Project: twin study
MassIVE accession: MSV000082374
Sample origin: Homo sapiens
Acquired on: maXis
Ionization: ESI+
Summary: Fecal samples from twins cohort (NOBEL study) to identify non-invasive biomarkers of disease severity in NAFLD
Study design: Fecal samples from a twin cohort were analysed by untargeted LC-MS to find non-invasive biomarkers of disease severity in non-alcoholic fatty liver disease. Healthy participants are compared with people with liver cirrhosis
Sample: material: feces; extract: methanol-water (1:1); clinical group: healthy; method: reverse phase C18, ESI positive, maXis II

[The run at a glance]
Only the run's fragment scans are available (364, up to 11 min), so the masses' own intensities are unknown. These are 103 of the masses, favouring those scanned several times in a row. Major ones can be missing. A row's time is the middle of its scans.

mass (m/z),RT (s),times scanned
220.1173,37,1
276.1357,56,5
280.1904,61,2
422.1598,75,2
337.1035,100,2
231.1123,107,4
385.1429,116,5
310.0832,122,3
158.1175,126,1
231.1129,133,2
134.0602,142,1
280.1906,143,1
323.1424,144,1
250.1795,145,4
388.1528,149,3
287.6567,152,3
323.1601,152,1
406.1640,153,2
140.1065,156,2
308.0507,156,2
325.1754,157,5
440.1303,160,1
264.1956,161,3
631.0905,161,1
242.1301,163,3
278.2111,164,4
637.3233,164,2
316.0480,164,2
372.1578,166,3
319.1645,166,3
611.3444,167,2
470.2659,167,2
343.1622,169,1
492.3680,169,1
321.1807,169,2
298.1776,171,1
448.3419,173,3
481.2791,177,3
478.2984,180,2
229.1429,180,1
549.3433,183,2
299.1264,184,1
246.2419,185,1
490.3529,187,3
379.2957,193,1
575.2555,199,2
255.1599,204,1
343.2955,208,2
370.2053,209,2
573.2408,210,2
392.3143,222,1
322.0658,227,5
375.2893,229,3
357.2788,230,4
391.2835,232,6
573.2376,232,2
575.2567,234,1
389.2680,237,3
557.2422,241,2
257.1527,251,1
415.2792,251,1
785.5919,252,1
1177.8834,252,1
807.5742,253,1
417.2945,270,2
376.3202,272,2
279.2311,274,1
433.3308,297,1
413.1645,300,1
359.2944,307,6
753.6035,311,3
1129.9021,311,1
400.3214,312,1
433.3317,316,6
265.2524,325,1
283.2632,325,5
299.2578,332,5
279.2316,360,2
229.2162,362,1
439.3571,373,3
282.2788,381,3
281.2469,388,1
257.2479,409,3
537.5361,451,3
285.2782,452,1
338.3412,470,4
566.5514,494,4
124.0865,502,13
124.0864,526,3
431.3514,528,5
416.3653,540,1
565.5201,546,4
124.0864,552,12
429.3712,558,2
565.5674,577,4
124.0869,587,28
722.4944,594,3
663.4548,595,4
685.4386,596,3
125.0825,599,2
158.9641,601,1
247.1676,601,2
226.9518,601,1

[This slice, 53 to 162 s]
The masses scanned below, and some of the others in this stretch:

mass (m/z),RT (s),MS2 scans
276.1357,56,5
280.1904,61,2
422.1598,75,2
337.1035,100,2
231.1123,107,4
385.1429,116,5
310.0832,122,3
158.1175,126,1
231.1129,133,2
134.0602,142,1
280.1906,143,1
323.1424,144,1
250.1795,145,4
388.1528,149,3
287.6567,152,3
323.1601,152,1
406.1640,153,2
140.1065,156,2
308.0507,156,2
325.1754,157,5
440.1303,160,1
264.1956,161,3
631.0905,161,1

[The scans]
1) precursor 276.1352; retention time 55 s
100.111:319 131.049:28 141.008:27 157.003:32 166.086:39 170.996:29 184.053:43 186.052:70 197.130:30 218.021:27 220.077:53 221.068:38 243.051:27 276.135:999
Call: Small ions: 100.111 C6H14N+. Formula candidates: C12H23NO4P+ 0.10. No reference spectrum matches.

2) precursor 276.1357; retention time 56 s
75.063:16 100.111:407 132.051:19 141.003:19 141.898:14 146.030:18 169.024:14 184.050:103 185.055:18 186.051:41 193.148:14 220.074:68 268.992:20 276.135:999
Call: Losses from the precursor: C4H8 to 220.074. Small ions: 100.111 C6H14N+. Formula: undetermined. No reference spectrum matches.

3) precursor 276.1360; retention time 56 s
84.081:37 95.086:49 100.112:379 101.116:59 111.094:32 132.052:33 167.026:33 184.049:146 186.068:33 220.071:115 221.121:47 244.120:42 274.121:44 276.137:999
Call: Small ions: 100.112 C6H14N+, 95.086 C7H11+, 84.081 C5H10N+. Formula: undetermined. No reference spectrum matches.

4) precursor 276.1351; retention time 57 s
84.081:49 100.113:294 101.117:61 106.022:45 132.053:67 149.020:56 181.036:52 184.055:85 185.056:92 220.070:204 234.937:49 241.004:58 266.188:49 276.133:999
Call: Small ions: 100.113 C6H14N+, 84.081 C5H10N+. Formula: undetermined. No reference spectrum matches.

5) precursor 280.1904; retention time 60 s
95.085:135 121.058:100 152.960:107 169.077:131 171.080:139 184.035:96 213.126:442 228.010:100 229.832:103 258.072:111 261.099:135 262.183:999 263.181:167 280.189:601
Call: Tentative composition C16H26NO3+.

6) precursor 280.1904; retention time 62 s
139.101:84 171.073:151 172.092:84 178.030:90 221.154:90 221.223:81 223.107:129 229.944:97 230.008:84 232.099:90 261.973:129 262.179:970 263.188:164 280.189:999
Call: Likely formula C16H25NO3 ([M+H]+, ion C16H26NO3+). Confidence 0.76.
Peaks:
- 221.154 C14H21O2+
- 262.179 C16H24NO2+
- 263.188 C16H25NO2+•
- 280.189 precursor

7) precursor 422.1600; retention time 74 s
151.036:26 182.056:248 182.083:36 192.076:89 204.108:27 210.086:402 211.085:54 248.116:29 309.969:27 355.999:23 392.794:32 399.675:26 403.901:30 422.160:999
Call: Likely formula C19H24ClN5O4 ([M+H]+, ion C19H25ClN5O4+). Confidence 0.82.
Structure candidates for C19H24ClN5O4 [M+H]+, most likely first:
- O=c1n(CCCN2CCN(c3ccc(O)c(Cl)c3)CC2)nc2n1C=CC(O)C2O 0.50
- other 0.50
Peaks:
- 192.076 C9H10N3O2+
- 204.108 C6H14N5O3+
- 210.086 C9H12N3O3+
- 211.085 C13H11N2O+
- 422.160 precursor

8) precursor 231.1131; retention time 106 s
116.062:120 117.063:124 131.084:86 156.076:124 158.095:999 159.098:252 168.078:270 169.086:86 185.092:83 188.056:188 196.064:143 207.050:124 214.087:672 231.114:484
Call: Composition C13H15N2O2+; not identified further. This scan alone may not settle the call. Much of the strong signal is not assigned to this ion.

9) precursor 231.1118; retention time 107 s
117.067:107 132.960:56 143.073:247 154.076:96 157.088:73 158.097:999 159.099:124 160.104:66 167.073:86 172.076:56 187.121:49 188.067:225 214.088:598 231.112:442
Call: Likely Tetrahydroharman-3-carboxylic acid, CC1NC(C(=O)O)Cc2c1[nH]c1ccccc21 (C13H14N2O2, [M+H]+). This scan alone may not settle the call. Confidence 0.79.
Structure candidates for C13H14N2O2 [M+H]+, most likely first:
- Tetrahydroharman-3-carboxylic acid, CC1NC(C(=O)O)Cc2c1[nH]c1ccccc21 0.79
- other 0.21
Peaks:
- 143.073 C10H9N+•
- 158.097 C11H12N+
- 172.076 C11H10NO+
- 231.112 precursor

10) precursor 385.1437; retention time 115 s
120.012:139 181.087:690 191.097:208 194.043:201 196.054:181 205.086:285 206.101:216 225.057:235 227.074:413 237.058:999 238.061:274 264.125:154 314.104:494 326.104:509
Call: Tentative composition C17H25N2O6S+. This scan alone may not settle the call. Confidence 0.70.
Peaks:
- 120.012 C3H6NO2S+
- 194.043 C9H8NO4+
- 196.054 C10H12O2S+•
- 205.086 C12H13O3+
- 206.101 C8H16NO5+
- 225.057 C11H13O3S+
- 227.074 C11H15O3S+
- 237.058 C12H13O3S+
- 264.125 C11H22NO4S+
- 314.104 C14H20NO5S+
- 326.104 C15H20NO5S+

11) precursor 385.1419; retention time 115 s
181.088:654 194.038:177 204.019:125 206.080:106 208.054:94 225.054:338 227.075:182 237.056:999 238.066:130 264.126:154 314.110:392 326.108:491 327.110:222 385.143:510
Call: Tentative composition C17H25N2O6S+. This scan alone may not settle the call. Confidence 0.71.
Peaks:
- 194.038 C10H10O2S+•
- 206.080 C11H12NO3+
- 227.075 C14H13NS+•
- 237.056 C12H13O3S+
- 238.066 C15H12NS+
- 264.126 C11H22NO4S+
- 385.143 precursor

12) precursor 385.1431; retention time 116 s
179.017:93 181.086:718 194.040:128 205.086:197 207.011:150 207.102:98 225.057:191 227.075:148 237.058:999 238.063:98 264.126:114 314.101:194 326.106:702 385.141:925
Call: Tentative composition C17H25N2O6S+. Confidence 0.72.
Peaks:
- 181.086 C10H13O3+
- 205.086 C12H13O3+
- 207.011 C10H7O3S+
- 225.057 C11H13O3S+
- 227.075 C14H13NS+•
- 237.058 C12H13O3S+
- 264.126 C11H22NO4S+
- 326.106 C15H20NO5S+
- 385.141 precursor

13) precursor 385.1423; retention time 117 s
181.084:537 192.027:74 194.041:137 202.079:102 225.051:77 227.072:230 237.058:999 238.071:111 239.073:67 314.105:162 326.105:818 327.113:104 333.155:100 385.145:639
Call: Formula candidates: C17H25N2O6S+ 0.56. The first would be C17H24N2O6S as [M+H]+. Under C17H25N2O6S+: assigned ions: 326.105 C15H20NO5S+, 314.105 C14H20NO5S+, 239.073 C12H15O3S+, 238.071 C11H12NO5+, 237.058 C12H13O3S+, 227.072 C11H15O3S+, 225.051 C9H9N2O5+, 192.027 C9H6NO4+, 181.084 C10H13O3+. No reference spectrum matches.

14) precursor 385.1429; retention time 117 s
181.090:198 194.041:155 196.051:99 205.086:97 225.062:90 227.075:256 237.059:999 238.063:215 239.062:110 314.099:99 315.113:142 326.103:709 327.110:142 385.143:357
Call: Tentative composition C17H25N2O6S+. This scan alone may not settle the call. Confidence 0.71.
Peaks:
- 181.090 C7H17O3S+
- 205.086 C12H13O3+
- 227.075 C14H13NS+•
- 237.059 C15H11NS+•
- 315.113 C14H21NO5S+•
- 326.103 C15H20NO5S+
- 385.143 precursor

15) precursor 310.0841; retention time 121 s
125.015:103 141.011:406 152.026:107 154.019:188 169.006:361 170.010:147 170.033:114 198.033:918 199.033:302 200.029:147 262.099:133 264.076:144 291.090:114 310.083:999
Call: Formula candidates: C13H16N3O4S+ 0.18. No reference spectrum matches.

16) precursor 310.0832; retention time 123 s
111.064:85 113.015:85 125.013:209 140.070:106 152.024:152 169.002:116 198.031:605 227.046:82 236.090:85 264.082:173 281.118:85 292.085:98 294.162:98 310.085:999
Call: Composition C15H17ClNO4+; not identified further. This scan alone may not settle the call.

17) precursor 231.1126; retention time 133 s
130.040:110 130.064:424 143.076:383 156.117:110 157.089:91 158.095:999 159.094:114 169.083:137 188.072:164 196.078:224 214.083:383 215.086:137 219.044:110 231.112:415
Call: Composition C13H15N2O2+; not identified further. This scan alone may not settle the call.

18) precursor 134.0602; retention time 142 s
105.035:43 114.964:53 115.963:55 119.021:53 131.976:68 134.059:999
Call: Tentative composition C8H8NO+.

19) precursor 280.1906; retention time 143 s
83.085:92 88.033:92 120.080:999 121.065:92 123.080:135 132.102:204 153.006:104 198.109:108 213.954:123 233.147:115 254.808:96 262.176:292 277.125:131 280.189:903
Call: Likely formula C16H25NO3 ([M+H]+, ion C16H26NO3+). Confidence 0.93.
Peaks:
- 83.085 C6H11+
- 120.080 C8H10N+
- 121.065 C8H9O+
- 123.080 C8H11O+
- 132.102 C6H14NO2+
- 280.189 precursor

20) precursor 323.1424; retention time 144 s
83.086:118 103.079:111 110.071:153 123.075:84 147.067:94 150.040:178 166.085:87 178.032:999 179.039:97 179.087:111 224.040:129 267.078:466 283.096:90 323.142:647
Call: Likely formula C16H22N2O3S ([M+H]+, ion C16H23N2O3S+). This scan alone may not settle the call. Confidence 0.73.
Peaks:
- 83.086 C6H11+
- 123.075 C3H11N2O3+
- 166.085 C9H12NO2+
- 178.032 C9H8NOS+
- 267.078 C12H15N2O3S+
- 323.142 precursor

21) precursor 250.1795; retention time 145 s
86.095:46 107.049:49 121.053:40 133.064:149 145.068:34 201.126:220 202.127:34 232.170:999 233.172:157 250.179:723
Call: Composition C15H24NO2+; not identified further. This scan alone may not settle the call. Confidence 0.98.
Peaks:
- 107.049 C7H7O+
- 133.064 C9H9O+
- 201.126 C14H17O+
- 232.170 C15H22NO+
- 250.179 precursor

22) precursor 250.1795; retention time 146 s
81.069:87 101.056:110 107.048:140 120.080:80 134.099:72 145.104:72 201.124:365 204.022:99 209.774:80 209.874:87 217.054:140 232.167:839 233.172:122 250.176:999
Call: Small ions: 120.080 C8H10N+, 81.069 C6H9+. Formula: undetermined. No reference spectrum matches.

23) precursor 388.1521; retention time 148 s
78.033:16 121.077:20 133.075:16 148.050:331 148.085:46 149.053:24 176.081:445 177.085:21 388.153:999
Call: [M+H]+ of C19H22ClN5O2; best candidate, uncertain: 4'-hydroxytrazodone, O=c1n(CCCN2CCN(c3ccc(O)c(Cl)c3)CC2)nc2ccccn12. Confidence 0.62.
Structure candidates for C19H22ClN5O2 [M+H]+, most likely first:
- 4'-hydroxytrazodone, O=c1n(CCCN2CCN(c3ccc(O)c(Cl)c3)CC2)nc2ccccn12 0.62
- O=c1n(CCC[N+]2([O-])CCN(c3cccc(Cl)c3)CC2)nc2ccccn12 0.04
- other 0.34
Peaks:
- 121.077 C6H14Cl+
- 148.050 C7H6N3O+
- 148.085 C8H10N3+
- 176.081 C9H10N3O+
- 388.153 precursor

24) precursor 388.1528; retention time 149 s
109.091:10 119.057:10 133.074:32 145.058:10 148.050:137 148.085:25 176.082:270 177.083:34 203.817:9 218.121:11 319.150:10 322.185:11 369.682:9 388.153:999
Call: Likely formula C19H22ClN5O2 ([M+H]+, ion C19H23ClN5O2+). This scan alone may not settle the call. Confidence 0.71.
Structure candidates for C19H22ClN5O2 [M+H]+, most likely first:
- 4'-hydroxytrazodone, O=c1n(CCCN2CCN(c3ccc(O)c(Cl)c3)CC2)nc2ccccn12 0.10
- other 0.90
Peaks:
- 148.050 C7H6N3O+
- 388.153 precursor

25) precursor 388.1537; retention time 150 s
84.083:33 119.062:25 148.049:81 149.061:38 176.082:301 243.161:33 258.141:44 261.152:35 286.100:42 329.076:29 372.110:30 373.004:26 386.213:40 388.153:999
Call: [M+H]+ of C19H22ClN5O2; a weak lead is 4'-hydroxytrazodone, O=c1n(CCCN2CCN(c3ccc(O)c(Cl)c3)CC2)nc2ccccn12 or something close to it. Confidence 0.50.
Structure candidates for C19H22ClN5O2 [M+H]+, most likely first:
- 4'-hydroxytrazodone, O=c1n(CCCN2CCN(c3ccc(O)c(Cl)c3)CC2)nc2ccccn12 0.15
- O=c1n(CCCN2CCN(c3ccc(Cl)cc3O)CC2)nc2ccccn12 (in silico) 0.04
- O=c1n(CCCN2CCN(c3ccc(Cl)c(O)c3)CC2)nc2ccccn12 (in silico) 0.03
- O=c1n(CCCN2CCN(c3cc(O)cc(Cl)c3)CC2)nc2ccccn12 (in silico) 0.03
- other 0.75
Peaks:
- 119.062 C6H12Cl+
- 148.049 C7H6N3O+
- 286.100 C17H17ClNO+
- 388.153 precursor

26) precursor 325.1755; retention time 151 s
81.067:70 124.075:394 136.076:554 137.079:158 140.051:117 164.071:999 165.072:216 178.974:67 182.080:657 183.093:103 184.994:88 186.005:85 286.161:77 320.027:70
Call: Tentative composition C16H25N2O5+. Confidence 0.56.
Peaks:
- 124.075 C7H10NO+
- 136.076 C8H10NO+
- 164.071 C9H10NO2+
- 182.080 C9H12NO3+

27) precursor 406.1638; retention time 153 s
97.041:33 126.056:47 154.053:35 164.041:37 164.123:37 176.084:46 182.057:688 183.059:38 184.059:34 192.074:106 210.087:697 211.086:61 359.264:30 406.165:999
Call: Tentative composition C19H25ClN5O3+. Confidence 0.57.
Peaks:
- 176.084 C8H15ClNO+
- 182.057 C6H13ClNO3+
- 211.086 C13H11N2O+
- 406.165 precursor

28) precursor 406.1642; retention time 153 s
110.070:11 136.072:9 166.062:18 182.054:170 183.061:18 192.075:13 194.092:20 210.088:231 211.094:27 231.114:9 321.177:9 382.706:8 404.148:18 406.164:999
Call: Tentative composition C19H25ClN5O3+. Confidence 0.57.
Peaks:
- 110.070 C5H8N3+
- 136.072 C3H10N3O3+
- 166.062 C6H13ClNO2+
- 192.075 C9H10N3O2+
- 194.092 C9H12N3O2+
- 211.094 C6H16ClN4O2+
- 231.114 C12H20ClO2+
- 406.164 precursor

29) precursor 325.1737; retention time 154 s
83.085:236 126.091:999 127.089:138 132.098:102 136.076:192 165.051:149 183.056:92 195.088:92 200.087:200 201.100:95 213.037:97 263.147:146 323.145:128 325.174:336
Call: Tentative composition C16H25N2O5+. This scan alone may not settle the call. Confidence 0.69.
Peaks:
- 83.085 C6H11+
- 126.091 C7H12NO+
- 136.076 C8H10NO+
- 325.174 precursor

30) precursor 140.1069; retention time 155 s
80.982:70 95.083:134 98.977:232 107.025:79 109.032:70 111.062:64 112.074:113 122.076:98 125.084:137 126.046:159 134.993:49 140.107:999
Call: Likely formula C8H13NO ([M+H]+, ion C8H14NO+).

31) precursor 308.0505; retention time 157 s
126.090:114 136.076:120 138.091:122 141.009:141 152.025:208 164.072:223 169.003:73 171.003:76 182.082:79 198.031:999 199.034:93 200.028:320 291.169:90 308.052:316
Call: Likely Clopidogrel carboxylic acid, O=C(O)C(c1ccccc1Cl)N1CCc2sccc2C1 (C15H14ClNO2S, [M+H]+). Confidence 0.85. Likely class: Carboxylic acids and derivatives.
Structure candidates for C15H14ClNO2S [M+H]+, most likely first:
- Clopidogrel carboxylic acid, O=C(O)C(c1ccccc1Cl)N1CCc2sccc2C1 0.85
- other 0.15
Peaks:
- 126.090 C7H12NO+
- 136.076 C8H10NO+
- 138.091 C8H12NO+
- 141.009 C7H6ClO+
- 152.025 C8H7ClN+
- 171.003 C8H8ClS+
- 198.031 C9H9ClNO2+
- 200.028 C9H11ClNS+
- 308.052 precursor

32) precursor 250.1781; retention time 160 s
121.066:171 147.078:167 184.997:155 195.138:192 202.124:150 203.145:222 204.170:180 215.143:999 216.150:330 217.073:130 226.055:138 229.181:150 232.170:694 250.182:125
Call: [M+H]+ of C15H23NO2; best candidate, uncertain: N,N-Didesmethylvenlafaxine, COc1ccc(C(CN)C2(O)CCCCC2)cc1. This scan alone may not settle the call. Confidence 0.59.
Structure candidates for C15H23NO2 [M+H]+, most likely first:
- N,N-Didesmethylvenlafaxine, COc1ccc(C(CN)C2(O)CCCCC2)cc1 0.59
- 1-[1-(aminomethyl)cyclopentyl]-1-(4-methoxyphenyl)ethanol, COc1ccc(C(C)(O)C2(CN)CCCC2)cc1 0.03
- other 0.38
Peaks:
- 195.138 C12H19O2+
- 215.143 C15H19O+
- 216.150 C15H20O+•
- 232.170 C15H22NO+
- 250.182 precursor

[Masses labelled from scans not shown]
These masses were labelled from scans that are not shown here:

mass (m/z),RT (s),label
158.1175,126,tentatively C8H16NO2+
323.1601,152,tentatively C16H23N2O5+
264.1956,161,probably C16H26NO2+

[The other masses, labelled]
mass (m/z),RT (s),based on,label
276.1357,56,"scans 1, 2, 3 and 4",unknown
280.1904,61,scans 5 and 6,probably C16H25NO3 [M+H]+
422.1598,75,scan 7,probably C19H24ClN5O4 [M+H]+
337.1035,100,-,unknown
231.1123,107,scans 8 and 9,"likely Tetrahydroharman-3-carboxylic acid, C13H14N2O2 [M+H]+"
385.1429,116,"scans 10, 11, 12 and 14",tentatively C17H25N2O6S+
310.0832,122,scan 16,probably C15H17ClNO4+
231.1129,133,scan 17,probably C13H15N2O2+
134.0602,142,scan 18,tentatively C8H8NO+
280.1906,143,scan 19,probably C16H25NO3 [M+H]+
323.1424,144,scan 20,probably C16H22N2O3S [M+H]+
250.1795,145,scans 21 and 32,"tentatively N,N-Didesmethylvenlafaxine, C15H23NO2 [M+H]+"
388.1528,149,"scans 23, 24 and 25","tentatively 4'-hydroxytrazodone, C19H22ClN5O2 [M+H]+"
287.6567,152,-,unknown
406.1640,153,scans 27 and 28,tentatively C19H25ClN5O3+
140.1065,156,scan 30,probably C8H13NO [M+H]+
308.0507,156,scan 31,"likely Clopidogrel carboxylic acid, C15H14ClNO2S [M+H]+"
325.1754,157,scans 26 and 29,tentatively C16H25N2O5+
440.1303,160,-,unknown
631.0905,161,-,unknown